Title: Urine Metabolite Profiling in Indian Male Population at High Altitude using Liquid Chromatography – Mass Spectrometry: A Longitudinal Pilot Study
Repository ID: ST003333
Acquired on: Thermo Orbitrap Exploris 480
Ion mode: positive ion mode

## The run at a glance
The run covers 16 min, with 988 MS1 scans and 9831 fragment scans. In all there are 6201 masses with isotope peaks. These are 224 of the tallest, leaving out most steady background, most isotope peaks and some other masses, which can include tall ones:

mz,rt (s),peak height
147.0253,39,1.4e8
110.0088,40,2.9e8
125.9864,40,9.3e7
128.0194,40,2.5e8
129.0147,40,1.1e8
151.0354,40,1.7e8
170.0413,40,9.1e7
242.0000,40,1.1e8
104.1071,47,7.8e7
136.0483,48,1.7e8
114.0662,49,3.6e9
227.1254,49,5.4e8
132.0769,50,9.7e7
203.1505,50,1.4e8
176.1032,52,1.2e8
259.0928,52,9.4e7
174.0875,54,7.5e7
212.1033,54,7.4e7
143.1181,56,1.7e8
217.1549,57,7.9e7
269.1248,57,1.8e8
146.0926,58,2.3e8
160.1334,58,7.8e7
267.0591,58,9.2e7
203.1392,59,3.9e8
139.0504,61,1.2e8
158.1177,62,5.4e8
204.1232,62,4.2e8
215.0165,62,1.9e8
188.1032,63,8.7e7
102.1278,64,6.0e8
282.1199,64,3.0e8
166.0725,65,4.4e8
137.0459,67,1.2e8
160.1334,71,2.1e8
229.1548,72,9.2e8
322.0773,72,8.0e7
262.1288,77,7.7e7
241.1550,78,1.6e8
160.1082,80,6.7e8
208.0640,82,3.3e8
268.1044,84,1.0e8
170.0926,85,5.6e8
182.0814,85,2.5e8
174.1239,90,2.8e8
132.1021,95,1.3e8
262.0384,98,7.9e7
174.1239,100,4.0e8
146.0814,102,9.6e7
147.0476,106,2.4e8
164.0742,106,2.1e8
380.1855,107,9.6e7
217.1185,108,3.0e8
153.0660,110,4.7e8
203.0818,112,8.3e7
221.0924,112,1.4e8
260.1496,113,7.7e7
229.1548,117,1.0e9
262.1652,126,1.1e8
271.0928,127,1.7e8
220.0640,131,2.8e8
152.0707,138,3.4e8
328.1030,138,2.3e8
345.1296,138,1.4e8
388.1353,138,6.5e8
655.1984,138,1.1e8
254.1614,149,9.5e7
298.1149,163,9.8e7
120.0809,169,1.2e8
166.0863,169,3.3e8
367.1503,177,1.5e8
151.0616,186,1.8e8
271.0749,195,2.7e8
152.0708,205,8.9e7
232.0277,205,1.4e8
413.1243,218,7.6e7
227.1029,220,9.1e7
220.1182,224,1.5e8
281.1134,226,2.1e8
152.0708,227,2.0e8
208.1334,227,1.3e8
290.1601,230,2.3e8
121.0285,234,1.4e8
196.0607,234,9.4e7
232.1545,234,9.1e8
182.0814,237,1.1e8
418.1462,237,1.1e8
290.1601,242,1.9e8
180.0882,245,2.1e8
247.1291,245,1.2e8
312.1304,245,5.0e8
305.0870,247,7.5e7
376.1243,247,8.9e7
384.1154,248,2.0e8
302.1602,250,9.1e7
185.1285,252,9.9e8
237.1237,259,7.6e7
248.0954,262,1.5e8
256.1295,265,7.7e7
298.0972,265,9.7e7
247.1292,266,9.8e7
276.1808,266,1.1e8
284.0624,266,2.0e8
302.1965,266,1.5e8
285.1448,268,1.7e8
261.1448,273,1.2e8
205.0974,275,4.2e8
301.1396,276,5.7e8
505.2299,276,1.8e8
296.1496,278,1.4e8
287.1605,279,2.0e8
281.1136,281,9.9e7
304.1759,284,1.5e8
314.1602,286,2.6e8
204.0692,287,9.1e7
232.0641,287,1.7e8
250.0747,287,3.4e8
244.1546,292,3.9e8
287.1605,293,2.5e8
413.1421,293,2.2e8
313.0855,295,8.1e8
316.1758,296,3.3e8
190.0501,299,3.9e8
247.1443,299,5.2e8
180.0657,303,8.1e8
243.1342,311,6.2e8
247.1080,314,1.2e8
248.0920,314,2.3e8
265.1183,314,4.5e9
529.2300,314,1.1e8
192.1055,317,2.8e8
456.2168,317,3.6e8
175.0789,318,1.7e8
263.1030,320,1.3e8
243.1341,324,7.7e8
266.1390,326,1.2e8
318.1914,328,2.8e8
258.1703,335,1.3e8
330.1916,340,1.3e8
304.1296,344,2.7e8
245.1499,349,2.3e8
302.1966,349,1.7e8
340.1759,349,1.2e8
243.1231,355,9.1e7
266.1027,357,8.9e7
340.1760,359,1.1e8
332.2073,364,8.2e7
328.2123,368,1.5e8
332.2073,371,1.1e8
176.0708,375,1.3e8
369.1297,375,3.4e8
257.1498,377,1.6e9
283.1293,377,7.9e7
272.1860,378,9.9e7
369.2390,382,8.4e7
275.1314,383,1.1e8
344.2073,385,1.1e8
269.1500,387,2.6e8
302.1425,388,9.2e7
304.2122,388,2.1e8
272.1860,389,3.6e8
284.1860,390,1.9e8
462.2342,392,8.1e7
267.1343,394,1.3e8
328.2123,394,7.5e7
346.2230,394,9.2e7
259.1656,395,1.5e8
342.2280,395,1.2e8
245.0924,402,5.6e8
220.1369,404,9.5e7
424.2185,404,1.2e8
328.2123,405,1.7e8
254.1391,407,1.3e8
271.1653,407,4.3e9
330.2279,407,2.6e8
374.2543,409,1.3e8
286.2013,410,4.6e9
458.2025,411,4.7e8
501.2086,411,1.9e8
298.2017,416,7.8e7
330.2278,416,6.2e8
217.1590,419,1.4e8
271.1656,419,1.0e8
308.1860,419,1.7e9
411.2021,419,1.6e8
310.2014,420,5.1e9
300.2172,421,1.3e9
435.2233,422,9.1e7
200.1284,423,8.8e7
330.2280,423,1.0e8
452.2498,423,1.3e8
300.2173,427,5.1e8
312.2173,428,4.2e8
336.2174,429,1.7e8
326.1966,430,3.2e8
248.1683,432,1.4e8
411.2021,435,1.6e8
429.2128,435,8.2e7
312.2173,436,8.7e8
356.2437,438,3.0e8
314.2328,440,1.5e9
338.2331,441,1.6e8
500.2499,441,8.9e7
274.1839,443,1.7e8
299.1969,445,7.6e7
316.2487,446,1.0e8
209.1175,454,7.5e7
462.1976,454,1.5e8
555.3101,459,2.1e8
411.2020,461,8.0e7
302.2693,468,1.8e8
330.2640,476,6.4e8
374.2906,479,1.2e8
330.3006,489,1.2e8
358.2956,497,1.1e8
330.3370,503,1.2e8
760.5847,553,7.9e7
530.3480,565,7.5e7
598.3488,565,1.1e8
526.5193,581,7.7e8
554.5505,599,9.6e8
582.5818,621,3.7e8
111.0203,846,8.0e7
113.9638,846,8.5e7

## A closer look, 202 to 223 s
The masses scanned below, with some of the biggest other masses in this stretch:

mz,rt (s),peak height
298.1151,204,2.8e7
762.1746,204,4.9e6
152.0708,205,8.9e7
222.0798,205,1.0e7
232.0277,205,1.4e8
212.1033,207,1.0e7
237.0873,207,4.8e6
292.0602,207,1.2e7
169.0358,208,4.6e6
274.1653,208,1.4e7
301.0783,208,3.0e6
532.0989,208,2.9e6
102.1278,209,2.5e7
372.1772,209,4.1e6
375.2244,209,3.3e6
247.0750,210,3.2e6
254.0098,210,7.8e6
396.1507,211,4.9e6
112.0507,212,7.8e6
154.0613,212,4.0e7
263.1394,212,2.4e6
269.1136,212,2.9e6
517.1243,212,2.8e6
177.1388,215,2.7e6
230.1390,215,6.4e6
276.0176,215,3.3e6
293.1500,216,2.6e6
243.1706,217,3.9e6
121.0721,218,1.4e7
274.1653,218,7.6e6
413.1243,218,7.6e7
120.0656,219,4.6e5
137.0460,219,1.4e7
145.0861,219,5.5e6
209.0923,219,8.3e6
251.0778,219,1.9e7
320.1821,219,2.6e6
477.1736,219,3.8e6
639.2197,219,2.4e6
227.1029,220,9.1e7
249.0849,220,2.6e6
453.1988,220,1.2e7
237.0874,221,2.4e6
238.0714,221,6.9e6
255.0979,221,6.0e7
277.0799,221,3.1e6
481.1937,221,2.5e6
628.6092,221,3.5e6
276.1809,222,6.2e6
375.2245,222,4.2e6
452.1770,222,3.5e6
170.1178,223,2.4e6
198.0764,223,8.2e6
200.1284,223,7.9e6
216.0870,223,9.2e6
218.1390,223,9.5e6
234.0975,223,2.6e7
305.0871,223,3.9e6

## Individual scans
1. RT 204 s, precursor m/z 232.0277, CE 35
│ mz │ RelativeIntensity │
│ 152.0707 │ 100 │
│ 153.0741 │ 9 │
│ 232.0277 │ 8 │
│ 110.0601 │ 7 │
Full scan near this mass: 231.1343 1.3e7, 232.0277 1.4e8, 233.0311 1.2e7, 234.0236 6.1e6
Paracetamol sulfate, CC(=O)Nc1ccc(OS(=O)(=O)O)cc1; C8H9NO5S, [M+H]+. No standard was run. Likely class: Organic sulfuric acids and derivatives.
Ranked candidates for C8H9NO5S [M+H]+: Paracetamol sulfate, CC(=O)Nc1ccc(OS(=O)(=O)O)cc1 0.91; something else 0.09
Annotated peaks: 110.0601 = C6H8NO+ loss of C2H2O4S; 152.0707 = C8H10NO2+ from *Oc1ccc(NC(C)=O)cc1; 232.0277 = C8H10NO5S+ precursor

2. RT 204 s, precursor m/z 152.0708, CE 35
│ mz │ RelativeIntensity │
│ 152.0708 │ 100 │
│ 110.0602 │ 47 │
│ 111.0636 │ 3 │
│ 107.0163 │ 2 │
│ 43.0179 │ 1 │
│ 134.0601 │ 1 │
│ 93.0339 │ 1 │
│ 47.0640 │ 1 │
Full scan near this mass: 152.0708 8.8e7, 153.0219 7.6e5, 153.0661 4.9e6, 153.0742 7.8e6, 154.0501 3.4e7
Elutes with scan 1, which has this ion among its fragments, so it may be a piece formed before the scan. Without that clue: The ion is C8H10NO2+. Possibly formed in the source.
Annotated peaks: 110.0602 = C6H8NO+ loss of C2H2O; 152.0708 = C8H10NO2+ precursor

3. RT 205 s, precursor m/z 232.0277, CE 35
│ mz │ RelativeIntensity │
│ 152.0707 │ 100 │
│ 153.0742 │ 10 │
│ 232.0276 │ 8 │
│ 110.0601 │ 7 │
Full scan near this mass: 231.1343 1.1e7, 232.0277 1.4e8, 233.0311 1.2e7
Paracetamol sulfate, CC(=O)Nc1ccc(OS(=O)(=O)O)cc1; C8H9NO5S, [M+H]+. No standard was run. Likely class: Organic sulfuric acids and derivatives.
Ranked candidates for C8H9NO5S [M+H]+: Paracetamol sulfate, CC(=O)Nc1ccc(OS(=O)(=O)O)cc1 0.91; something else 0.09
Annotated peaks: 110.0601 = C6H8NO+ loss of C2H2O4S; 152.0707 = C8H10NO2+ from *Oc1ccc(NC(C)=O)cc1; 232.0276 = C8H10NO5S+ precursor

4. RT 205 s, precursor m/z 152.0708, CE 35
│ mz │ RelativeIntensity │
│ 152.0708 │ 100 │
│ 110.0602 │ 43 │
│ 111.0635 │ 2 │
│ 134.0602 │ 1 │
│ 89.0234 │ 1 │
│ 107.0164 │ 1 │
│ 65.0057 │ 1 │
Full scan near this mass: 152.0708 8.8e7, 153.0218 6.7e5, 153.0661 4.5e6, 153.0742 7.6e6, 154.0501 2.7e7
Elutes with scan 1, whose fragments include this mass, so it may be a piece formed before the scan. Going by this scan only: The ion is C8H10NO2+. Possibly formed in the source.
Annotated peaks: 110.0602 = C6H8NO+ loss of C2H2O; 152.0708 = C8H10NO2+ precursor

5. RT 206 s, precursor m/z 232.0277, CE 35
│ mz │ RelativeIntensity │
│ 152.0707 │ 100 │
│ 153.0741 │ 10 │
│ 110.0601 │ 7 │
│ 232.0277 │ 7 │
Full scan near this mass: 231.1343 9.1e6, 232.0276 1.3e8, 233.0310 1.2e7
Paracetamol sulfate, CC(=O)Nc1ccc(OS(=O)(=O)O)cc1; C8H9NO5S, [M+H]+. No standard was run.
Ranked candidates for C8H9NO5S [M+H]+: Paracetamol sulfate, CC(=O)Nc1ccc(OS(=O)(=O)O)cc1 0.91; something else 0.09
Annotated peaks: 110.0601 = C6H8NO+ loss of C2H2O4S; 152.0707 = C8H10NO2+ from *Oc1ccc(NC(C)=O)cc1; 232.0277 = C8H10NO5S+ precursor

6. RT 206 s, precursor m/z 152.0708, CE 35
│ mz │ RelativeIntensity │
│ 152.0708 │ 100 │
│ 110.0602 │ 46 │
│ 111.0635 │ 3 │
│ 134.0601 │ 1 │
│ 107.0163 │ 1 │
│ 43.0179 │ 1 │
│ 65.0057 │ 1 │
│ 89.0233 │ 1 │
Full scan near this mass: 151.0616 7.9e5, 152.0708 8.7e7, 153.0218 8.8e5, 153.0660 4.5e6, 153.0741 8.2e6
Appears at about the same time as scan 1, which has this ion among its fragments, so it may be a piece broken off in the ion source. From this scan alone: The ion is C8H10NO2+. Possibly formed in the source.
Annotated peaks: 110.0602 = C6H8NO+ loss of C2H2O; 152.0708 = C8H10NO2+ precursor

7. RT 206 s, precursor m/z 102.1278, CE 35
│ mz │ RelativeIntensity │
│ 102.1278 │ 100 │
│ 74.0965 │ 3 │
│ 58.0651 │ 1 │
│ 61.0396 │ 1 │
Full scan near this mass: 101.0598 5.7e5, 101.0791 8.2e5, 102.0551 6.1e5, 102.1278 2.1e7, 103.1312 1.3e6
Ion C6H16N+, likely [M+H]+ of C6H15N; structure open.
Ranked candidates for C6H15N [M+H]+: Triethylamine, CCN(CC)CC 0.53; something else 0.47
Annotated peaks: 58.0651 = C3H8N+ loss of C3H8; 74.0965 = C4H12N+ loss of C2H4; 102.1278 = C6H16N+ precursor

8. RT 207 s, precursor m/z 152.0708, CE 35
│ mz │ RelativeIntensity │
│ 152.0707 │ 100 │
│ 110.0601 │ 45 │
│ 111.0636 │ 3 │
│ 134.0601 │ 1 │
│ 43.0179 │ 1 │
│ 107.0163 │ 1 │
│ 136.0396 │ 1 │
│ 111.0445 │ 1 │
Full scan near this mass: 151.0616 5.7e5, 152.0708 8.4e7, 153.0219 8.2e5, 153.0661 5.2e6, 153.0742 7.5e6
Comes out with scan 1, whose fragments include this mass, so it may be a piece broken off in the ion source. Without that clue: The ion is C8H10NO2+. Possibly formed in the source.
Annotated peaks: 110.0601 = C6H8NO+ loss of C2H2O; 152.0707 = C8H10NO2+ precursor

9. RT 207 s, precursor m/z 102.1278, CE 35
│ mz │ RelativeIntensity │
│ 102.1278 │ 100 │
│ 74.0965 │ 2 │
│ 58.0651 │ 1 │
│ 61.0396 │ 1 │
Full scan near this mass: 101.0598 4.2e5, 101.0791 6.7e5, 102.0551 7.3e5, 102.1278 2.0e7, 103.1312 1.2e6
Ion C6H16N+, likely [M+H]+ of C6H15N; structure open. Likely class: Organonitrogen compounds.
Ranked candidates for C6H15N [M+H]+: Triethylamine, CCN(CC)CC 0.53; something else 0.47
Annotated peaks: 58.0651 = C3H8N+ loss of C3H8; 74.0965 = C4H12N+ loss of C2H4; 102.1278 = C6H16N+ precursor

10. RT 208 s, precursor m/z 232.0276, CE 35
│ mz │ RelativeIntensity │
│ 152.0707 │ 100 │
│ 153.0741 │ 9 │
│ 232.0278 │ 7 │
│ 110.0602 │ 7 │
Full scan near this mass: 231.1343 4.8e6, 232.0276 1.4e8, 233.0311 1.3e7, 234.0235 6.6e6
Paracetamol sulfate, CC(=O)Nc1ccc(OS(=O)(=O)O)cc1; C8H9NO5S, [M+H]+. No standard was run. Likely class: Organic sulfuric acids and derivatives.
Ranked candidates for C8H9NO5S [M+H]+: Paracetamol sulfate, CC(=O)Nc1ccc(OS(=O)(=O)O)cc1 0.91; something else 0.09
Annotated peaks: 110.0602 = C6H8NO+ loss of C2H2O4S; 152.0707 = C8H10NO2+ from *Oc1ccc(NC(C)=O)cc1; 232.0278 = C8H10NO5S+ precursor

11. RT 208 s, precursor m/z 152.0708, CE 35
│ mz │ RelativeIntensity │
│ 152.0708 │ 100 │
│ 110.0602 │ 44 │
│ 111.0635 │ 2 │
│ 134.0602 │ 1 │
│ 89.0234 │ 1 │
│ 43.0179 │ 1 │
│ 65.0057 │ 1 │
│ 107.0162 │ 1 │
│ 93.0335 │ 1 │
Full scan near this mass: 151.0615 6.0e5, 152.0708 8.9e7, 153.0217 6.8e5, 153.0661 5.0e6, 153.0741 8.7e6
Comes out with scan 1, whose fragments include this mass, so it may be a piece broken off in the ion source. Without that clue: The ion is C8H10NO2+. Possibly formed in the source.
Annotated peaks: 110.0602 = C6H8NO+ loss of C2H2O; 152.0708 = C8H10NO2+ precursor

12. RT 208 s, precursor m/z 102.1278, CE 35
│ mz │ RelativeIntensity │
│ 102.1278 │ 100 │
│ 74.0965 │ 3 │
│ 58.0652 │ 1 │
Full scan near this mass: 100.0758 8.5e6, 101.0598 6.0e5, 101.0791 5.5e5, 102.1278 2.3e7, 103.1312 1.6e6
Ion C6H16N+, likely [M+H]+ of C6H15N; structure open.
Ranked candidates for C6H15N [M+H]+: Triethylamine, CCN(CC)CC 0.45; something else 0.55
Annotated peaks: 58.0652 = C3H8N+ loss of C3H8; 74.0965 = C4H12N+ loss of C2H4; 102.1278 = C6H16N+ precursor

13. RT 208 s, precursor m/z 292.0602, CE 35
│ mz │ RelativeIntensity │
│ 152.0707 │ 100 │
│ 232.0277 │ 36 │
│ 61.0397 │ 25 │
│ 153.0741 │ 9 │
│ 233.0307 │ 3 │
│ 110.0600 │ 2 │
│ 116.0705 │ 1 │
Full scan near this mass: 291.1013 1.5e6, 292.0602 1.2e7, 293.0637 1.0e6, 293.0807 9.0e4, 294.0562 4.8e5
Tentative composition C9H14N3O6S+.
Annotated peaks: 152.0707 = C8H10NO2+ loss of CH4N2O4S; 232.0277 = C8H10NO5S+ loss of CH4N2O

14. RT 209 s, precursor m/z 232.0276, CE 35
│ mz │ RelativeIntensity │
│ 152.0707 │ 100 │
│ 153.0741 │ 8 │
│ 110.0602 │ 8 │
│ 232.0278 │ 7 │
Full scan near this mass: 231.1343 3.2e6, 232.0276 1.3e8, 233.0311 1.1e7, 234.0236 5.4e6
Paracetamol sulfate, CC(=O)Nc1ccc(OS(=O)(=O)O)cc1; C8H9NO5S, [M+H]+. No standard was run.
Ranked candidates for C8H9NO5S [M+H]+: Paracetamol sulfate, CC(=O)Nc1ccc(OS(=O)(=O)O)cc1 0.91; something else 0.09
Annotated peaks: 110.0602 = C6H8NO+ loss of C2H2O4S; 152.0707 = C8H10NO2+ from *Oc1ccc(NC(C)=O)cc1; 232.0278 = C8H10NO5S+ precursor

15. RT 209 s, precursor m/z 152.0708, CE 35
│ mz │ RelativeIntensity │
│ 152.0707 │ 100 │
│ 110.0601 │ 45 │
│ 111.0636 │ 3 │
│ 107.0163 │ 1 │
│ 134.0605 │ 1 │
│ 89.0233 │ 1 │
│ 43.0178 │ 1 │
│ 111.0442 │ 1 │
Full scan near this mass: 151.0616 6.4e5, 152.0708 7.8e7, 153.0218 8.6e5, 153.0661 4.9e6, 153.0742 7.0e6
Comes out with scan 1, whose fragments include this mass, so it may be a piece broken off in the ion source. From this scan alone: The ion is C8H10NO2+. Possibly formed in the source.
Annotated peaks: 110.0601 = C6H8NO+ loss of C2H2O; 152.0707 = C8H10NO2+ precursor

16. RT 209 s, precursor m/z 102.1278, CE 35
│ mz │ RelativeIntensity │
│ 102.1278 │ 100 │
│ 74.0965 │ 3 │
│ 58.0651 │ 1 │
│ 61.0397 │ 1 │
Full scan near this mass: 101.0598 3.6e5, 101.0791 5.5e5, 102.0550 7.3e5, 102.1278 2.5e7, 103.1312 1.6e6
Ion C6H16N+, likely [M+H]+ of C6H15N; structure open.
Ranked candidates for C6H15N [M+H]+: Triethylamine, CCN(CC)CC 0.53; something else 0.47
Annotated peaks: 58.0651 = C3H8N+ loss of C3H8; 74.0965 = C4H12N+ loss of C2H4; 102.1278 = C6H16N+ precursor

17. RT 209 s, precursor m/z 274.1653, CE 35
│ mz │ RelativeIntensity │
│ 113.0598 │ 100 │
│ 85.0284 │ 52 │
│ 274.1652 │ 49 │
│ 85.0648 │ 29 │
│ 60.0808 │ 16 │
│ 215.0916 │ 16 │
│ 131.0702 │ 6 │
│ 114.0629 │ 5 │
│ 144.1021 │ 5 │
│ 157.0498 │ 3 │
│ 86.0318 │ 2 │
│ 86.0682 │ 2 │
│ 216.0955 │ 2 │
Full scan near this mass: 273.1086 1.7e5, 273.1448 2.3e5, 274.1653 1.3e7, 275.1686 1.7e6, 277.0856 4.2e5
CAR 6:1;O, C13H23NO5, [M+H]+; acylcarnitine by its class-specific fragments.
Annotated peaks: 60.0808 = C3H10N+; 85.0284 = C4H5O2+ loss of C9H19NO3; 85.0648 = C5H9O+ loss of C8H15NO4; 113.0598 = C6H9O2+ loss of C7H15NO3; 131.0702 = C6H11O3+ loss of C7H13NO2; 144.1021 = C7H14NO2+ loss of C6H10O3; 215.0916 = C10H15O5+ loss of C3H9N; 274.1652 = C13H24NO5+ precursor

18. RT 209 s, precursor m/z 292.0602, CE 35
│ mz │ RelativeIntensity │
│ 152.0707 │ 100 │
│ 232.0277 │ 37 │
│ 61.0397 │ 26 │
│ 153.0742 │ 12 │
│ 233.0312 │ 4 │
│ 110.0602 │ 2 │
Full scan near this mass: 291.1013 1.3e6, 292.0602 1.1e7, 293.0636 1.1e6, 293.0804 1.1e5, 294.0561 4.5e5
Tentative composition C9H14N3O6S+.
Annotated peaks: 152.0707 = C8H10NO2+ loss of CH4N2O4S; 232.0277 = C8H10NO5S+ loss of CH4N2O

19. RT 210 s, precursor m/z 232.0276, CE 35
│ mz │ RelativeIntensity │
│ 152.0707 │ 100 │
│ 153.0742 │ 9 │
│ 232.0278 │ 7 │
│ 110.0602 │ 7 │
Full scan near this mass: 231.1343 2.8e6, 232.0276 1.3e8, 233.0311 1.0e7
Paracetamol sulfate, CC(=O)Nc1ccc(OS(=O)(=O)O)cc1; C8H9NO5S, [M+H]+. No standard was run.
Ranked candidates for C8H9NO5S [M+H]+: Paracetamol sulfate, CC(=O)Nc1ccc(OS(=O)(=O)O)cc1 0.91; something else 0.09
Annotated peaks: 110.0602 = C6H8NO+ loss of C2H2O4S; 152.0707 = C8H10NO2+ from *Oc1ccc(NC(C)=O)cc1; 232.0278 = C8H10NO5S+ precursor

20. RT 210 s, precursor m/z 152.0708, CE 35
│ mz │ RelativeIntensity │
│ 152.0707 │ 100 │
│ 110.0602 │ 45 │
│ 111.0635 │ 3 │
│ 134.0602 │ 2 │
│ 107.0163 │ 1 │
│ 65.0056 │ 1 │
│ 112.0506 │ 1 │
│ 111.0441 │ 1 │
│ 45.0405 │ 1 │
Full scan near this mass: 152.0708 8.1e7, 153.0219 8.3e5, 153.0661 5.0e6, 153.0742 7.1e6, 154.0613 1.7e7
Comes out with scan 1, whose fragments include this mass, so it may be a piece formed before the scan. Going by this scan only: The ion is C8H10NO2+. Possibly formed in the source.
Annotated peaks: 110.0602 = C6H8NO+ loss of C2H2O; 152.0707 = C8H10NO2+ precursor

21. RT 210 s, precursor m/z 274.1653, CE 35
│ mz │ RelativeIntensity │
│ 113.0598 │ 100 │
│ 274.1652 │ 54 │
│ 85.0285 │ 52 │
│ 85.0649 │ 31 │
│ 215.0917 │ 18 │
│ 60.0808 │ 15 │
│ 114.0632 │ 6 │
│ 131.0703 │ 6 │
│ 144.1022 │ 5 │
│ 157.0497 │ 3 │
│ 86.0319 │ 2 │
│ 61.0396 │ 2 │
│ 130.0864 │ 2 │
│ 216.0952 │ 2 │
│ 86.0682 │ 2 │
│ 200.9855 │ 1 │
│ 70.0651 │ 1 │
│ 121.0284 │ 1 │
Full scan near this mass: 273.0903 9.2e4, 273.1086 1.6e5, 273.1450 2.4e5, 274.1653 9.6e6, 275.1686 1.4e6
[M+H]+ of CAR 6:1;O, C13H23NO5 (rule-based lipid annotation).
Annotated peaks: 60.0808 = C3H10N+; 85.0285 = C4H5O2+ loss of C9H19NO3; 85.0649 = C5H9O+ loss of C8H15NO4; 113.0598 = C6H9O2+ loss of C7H15NO3; 131.0703 = C6H11O3+ loss of C7H13NO2; 144.1022 = C7H14NO2+ loss of C6H10O3; 215.0917 = C10H15O5+ loss of C3H9N; 274.1652 = C13H24NO5+ precursor

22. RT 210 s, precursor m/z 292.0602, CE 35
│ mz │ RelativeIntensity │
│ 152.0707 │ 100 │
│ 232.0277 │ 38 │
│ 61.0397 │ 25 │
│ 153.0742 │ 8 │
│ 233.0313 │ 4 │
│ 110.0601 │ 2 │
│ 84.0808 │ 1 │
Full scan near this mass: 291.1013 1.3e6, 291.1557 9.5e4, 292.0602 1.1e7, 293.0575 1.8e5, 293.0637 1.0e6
Tentative composition C9H14N3O6S+.
Annotated peaks: 152.0707 = C8H10NO2+ loss of CH4N2O4S; 232.0277 = C8H10NO5S+ loss of CH4N2O

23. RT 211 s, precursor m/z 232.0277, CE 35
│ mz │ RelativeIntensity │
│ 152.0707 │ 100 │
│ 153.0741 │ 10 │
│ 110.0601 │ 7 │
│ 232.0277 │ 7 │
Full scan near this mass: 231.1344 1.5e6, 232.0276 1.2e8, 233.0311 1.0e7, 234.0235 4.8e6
Paracetamol sulfate, CC(=O)Nc1ccc(OS(=O)(=O)O)cc1; C8H9NO5S, [M+H]+. No standard was run.
Ranked candidates for C8H9NO5S [M+H]+: Paracetamol sulfate, CC(=O)Nc1ccc(OS(=O)(=O)O)cc1 0.91; something else 0.09
Annotated peaks: 110.0601 = C6H8NO+ loss of C2H2O4S; 152.0707 = C8H10NO2+ from *Oc1ccc(NC(C)=O)cc1; 232.0277 = C8H10NO5S+ precursor

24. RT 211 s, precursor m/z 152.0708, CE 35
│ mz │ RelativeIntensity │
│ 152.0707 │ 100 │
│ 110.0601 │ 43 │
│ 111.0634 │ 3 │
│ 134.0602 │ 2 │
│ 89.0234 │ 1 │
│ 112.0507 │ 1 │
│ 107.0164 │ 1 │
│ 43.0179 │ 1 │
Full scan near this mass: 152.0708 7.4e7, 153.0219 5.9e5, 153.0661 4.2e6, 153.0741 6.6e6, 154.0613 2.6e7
Elutes with scan 1, whose fragments include this mass, so it may be a piece broken off in the ion source. Going by this scan only: The ion is C8H10NO2+. Possibly formed in the source.
Annotated peaks: 110.0601 = C6H8NO+ loss of C2H2O; 134.0602 = C8H8NO+ loss of H2O; 152.0707 = C8H10NO2+ precursor

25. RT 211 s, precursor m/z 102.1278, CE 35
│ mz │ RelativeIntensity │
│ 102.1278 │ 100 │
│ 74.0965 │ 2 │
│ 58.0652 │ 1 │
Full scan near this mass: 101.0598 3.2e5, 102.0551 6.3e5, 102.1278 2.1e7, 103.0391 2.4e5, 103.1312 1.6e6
Ion C6H16N+, likely [M+H]+ of C6H15N; structure open. Likely class: Organonitrogen compounds.
Ranked candidates for C6H15N [M+H]+: Triethylamine, CCN(CC)CC 0.45; something else 0.55
Annotated peaks: 58.0652 = C3H8N+ loss of C3H8; 74.0965 = C4H12N+ loss of C2H4; 102.1278 = C6H16N+ precursor

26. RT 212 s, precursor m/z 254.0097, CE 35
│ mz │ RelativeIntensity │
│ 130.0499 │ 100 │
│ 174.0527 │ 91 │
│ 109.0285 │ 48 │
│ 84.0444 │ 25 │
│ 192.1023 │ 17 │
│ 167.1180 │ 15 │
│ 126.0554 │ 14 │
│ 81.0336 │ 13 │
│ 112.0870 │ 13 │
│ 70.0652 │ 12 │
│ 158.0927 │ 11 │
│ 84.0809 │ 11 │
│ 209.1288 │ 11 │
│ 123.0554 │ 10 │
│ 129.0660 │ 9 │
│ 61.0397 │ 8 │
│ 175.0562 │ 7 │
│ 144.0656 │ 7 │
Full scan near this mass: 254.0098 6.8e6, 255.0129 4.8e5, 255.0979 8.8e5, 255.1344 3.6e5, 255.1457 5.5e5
Comes out with scan 1, and together they fit one molecule, C8H9NO5S, as [M+H]+ there and [M+Na]+ here. [M+Na]+ of C8H9NO5S, probably Paracetamol sulfate, CC(=O)Nc1ccc(OS(=O)(=O)O)cc1. This ion alone may not settle the call.
Annotated peaks: 70.0652 = C4H8N+ loss of C4HNaO5S; 81.0336 = C5H5O+ loss of C3H4NNaO4S; 84.0444 = C4H6NO+ loss of C4H3NaO4S; 109.0285 = C6H5O2+ loss of C2H4NNaO3S; 126.0554 = C6H8NO2+ loss of C2HNaO3S; 130.0499 = C5H8NO3+ loss of C3HNaO2S; 174.0527 = C8H9NNaO2+ loss of SO3

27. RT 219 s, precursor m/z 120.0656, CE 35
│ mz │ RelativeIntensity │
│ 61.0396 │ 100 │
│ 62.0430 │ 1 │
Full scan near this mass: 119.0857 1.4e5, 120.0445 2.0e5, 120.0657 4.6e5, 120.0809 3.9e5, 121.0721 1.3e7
Tentative composition C4H10NO3+. Some main peaks are unassigned, so the spectrum may be mixed. The spectrum may be mixed.

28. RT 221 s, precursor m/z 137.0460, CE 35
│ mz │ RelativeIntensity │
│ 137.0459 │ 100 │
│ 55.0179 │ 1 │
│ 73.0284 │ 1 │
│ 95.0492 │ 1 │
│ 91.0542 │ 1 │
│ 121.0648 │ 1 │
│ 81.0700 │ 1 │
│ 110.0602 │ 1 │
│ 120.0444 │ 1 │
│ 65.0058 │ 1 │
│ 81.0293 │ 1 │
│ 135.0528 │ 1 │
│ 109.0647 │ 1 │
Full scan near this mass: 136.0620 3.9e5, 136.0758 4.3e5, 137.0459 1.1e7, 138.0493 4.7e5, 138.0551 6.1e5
The ion is C5H5N4O+. This scan alone may not settle the call.

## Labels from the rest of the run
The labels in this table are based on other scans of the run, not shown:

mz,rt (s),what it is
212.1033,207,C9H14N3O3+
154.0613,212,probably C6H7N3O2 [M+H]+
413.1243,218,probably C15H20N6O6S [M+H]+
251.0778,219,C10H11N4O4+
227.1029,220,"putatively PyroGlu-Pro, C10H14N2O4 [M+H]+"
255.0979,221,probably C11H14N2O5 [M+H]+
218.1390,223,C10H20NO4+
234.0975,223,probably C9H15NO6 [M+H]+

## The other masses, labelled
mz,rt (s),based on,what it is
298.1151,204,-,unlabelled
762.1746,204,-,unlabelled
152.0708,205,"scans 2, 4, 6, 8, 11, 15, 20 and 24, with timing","C8H10NO2+, probably an in-source fragment of the molecule that gives 232.0277 (Paracetamol sulfate)"
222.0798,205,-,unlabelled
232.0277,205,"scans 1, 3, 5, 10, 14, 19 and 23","Paracetamol sulfate, C8H9NO5S [M+H]+"
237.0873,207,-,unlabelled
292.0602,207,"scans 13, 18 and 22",tentatively C9H14N3O6S+
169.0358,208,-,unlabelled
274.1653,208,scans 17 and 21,"CAR 6:1;O, C13H23NO5 [M+H]+"
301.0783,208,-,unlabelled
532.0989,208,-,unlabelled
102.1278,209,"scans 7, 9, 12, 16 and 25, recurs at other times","probably C6H15N [M+H]+ (perhaps background, or a peak's tail)"
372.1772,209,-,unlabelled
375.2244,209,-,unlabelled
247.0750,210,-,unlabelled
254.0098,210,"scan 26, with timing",probably [M+Na]+ of the molecule that gives 232.0277 (Paracetamol sulfate)
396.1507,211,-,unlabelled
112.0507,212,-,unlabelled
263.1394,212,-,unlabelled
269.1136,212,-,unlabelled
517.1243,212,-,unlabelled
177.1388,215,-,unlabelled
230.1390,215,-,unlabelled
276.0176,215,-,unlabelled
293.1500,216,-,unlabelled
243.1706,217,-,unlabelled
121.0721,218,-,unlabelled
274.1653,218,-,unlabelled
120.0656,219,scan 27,tentatively C4H10NO3+ (the spectrum may be mixed)
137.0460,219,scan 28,probably C5H5N4O+
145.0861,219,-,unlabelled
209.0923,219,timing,probably [M+H-H2O]+ of the molecule that gives 227.1029 (putatively PyroGlu-Pro)
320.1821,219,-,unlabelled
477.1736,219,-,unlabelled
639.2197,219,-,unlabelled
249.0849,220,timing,probably [M+Na]+ of the molecule that gives 227.1029 (putatively PyroGlu-Pro)
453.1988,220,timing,probably [2M+H]+ of the molecule that gives 227.1029 (putatively PyroGlu-Pro)
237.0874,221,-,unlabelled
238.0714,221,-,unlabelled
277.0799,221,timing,probably [M+Na]+ of the molecule that gives 255.0979 (C11H14N2O5)
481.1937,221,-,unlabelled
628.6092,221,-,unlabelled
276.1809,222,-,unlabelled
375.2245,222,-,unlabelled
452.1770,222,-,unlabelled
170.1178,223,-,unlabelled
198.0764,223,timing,probably [M+H-2H2O]+ of the molecule that gives 234.0975 (C9H15NO6)
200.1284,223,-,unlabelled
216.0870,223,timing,probably [M+H-H2O]+ of the molecule that gives 234.0975 (C9H15NO6)
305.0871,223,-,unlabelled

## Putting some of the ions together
- At 205 s, 3 masses probably come from one molecule, Paracetamol sulfate (C8H9NO5S): 232.0277 [M+H]+, 254.0098 [M+Na]+ and 152.0708 fragment.
- At 220 s, 4 masses probably come from one molecule, putatively PyroGlu-Pro (C10H14N2O4): 227.1029 [M+H]+, 249.0849 [M+Na]+, 209.0923 [M+H-H2O]+ and 453.1988 [2M+H]+.
- At 221 s, 2 masses probably come from one molecule, C11H14N2O5: 255.0979 [M+H]+ and 277.0799 [M+Na]+.
- At 223 s, 3 masses probably come from one molecule, C9H15NO6: 234.0975 [M+H]+, 216.0870 [M+H-H2O]+ and 198.0764 [M+H-2H2O]+.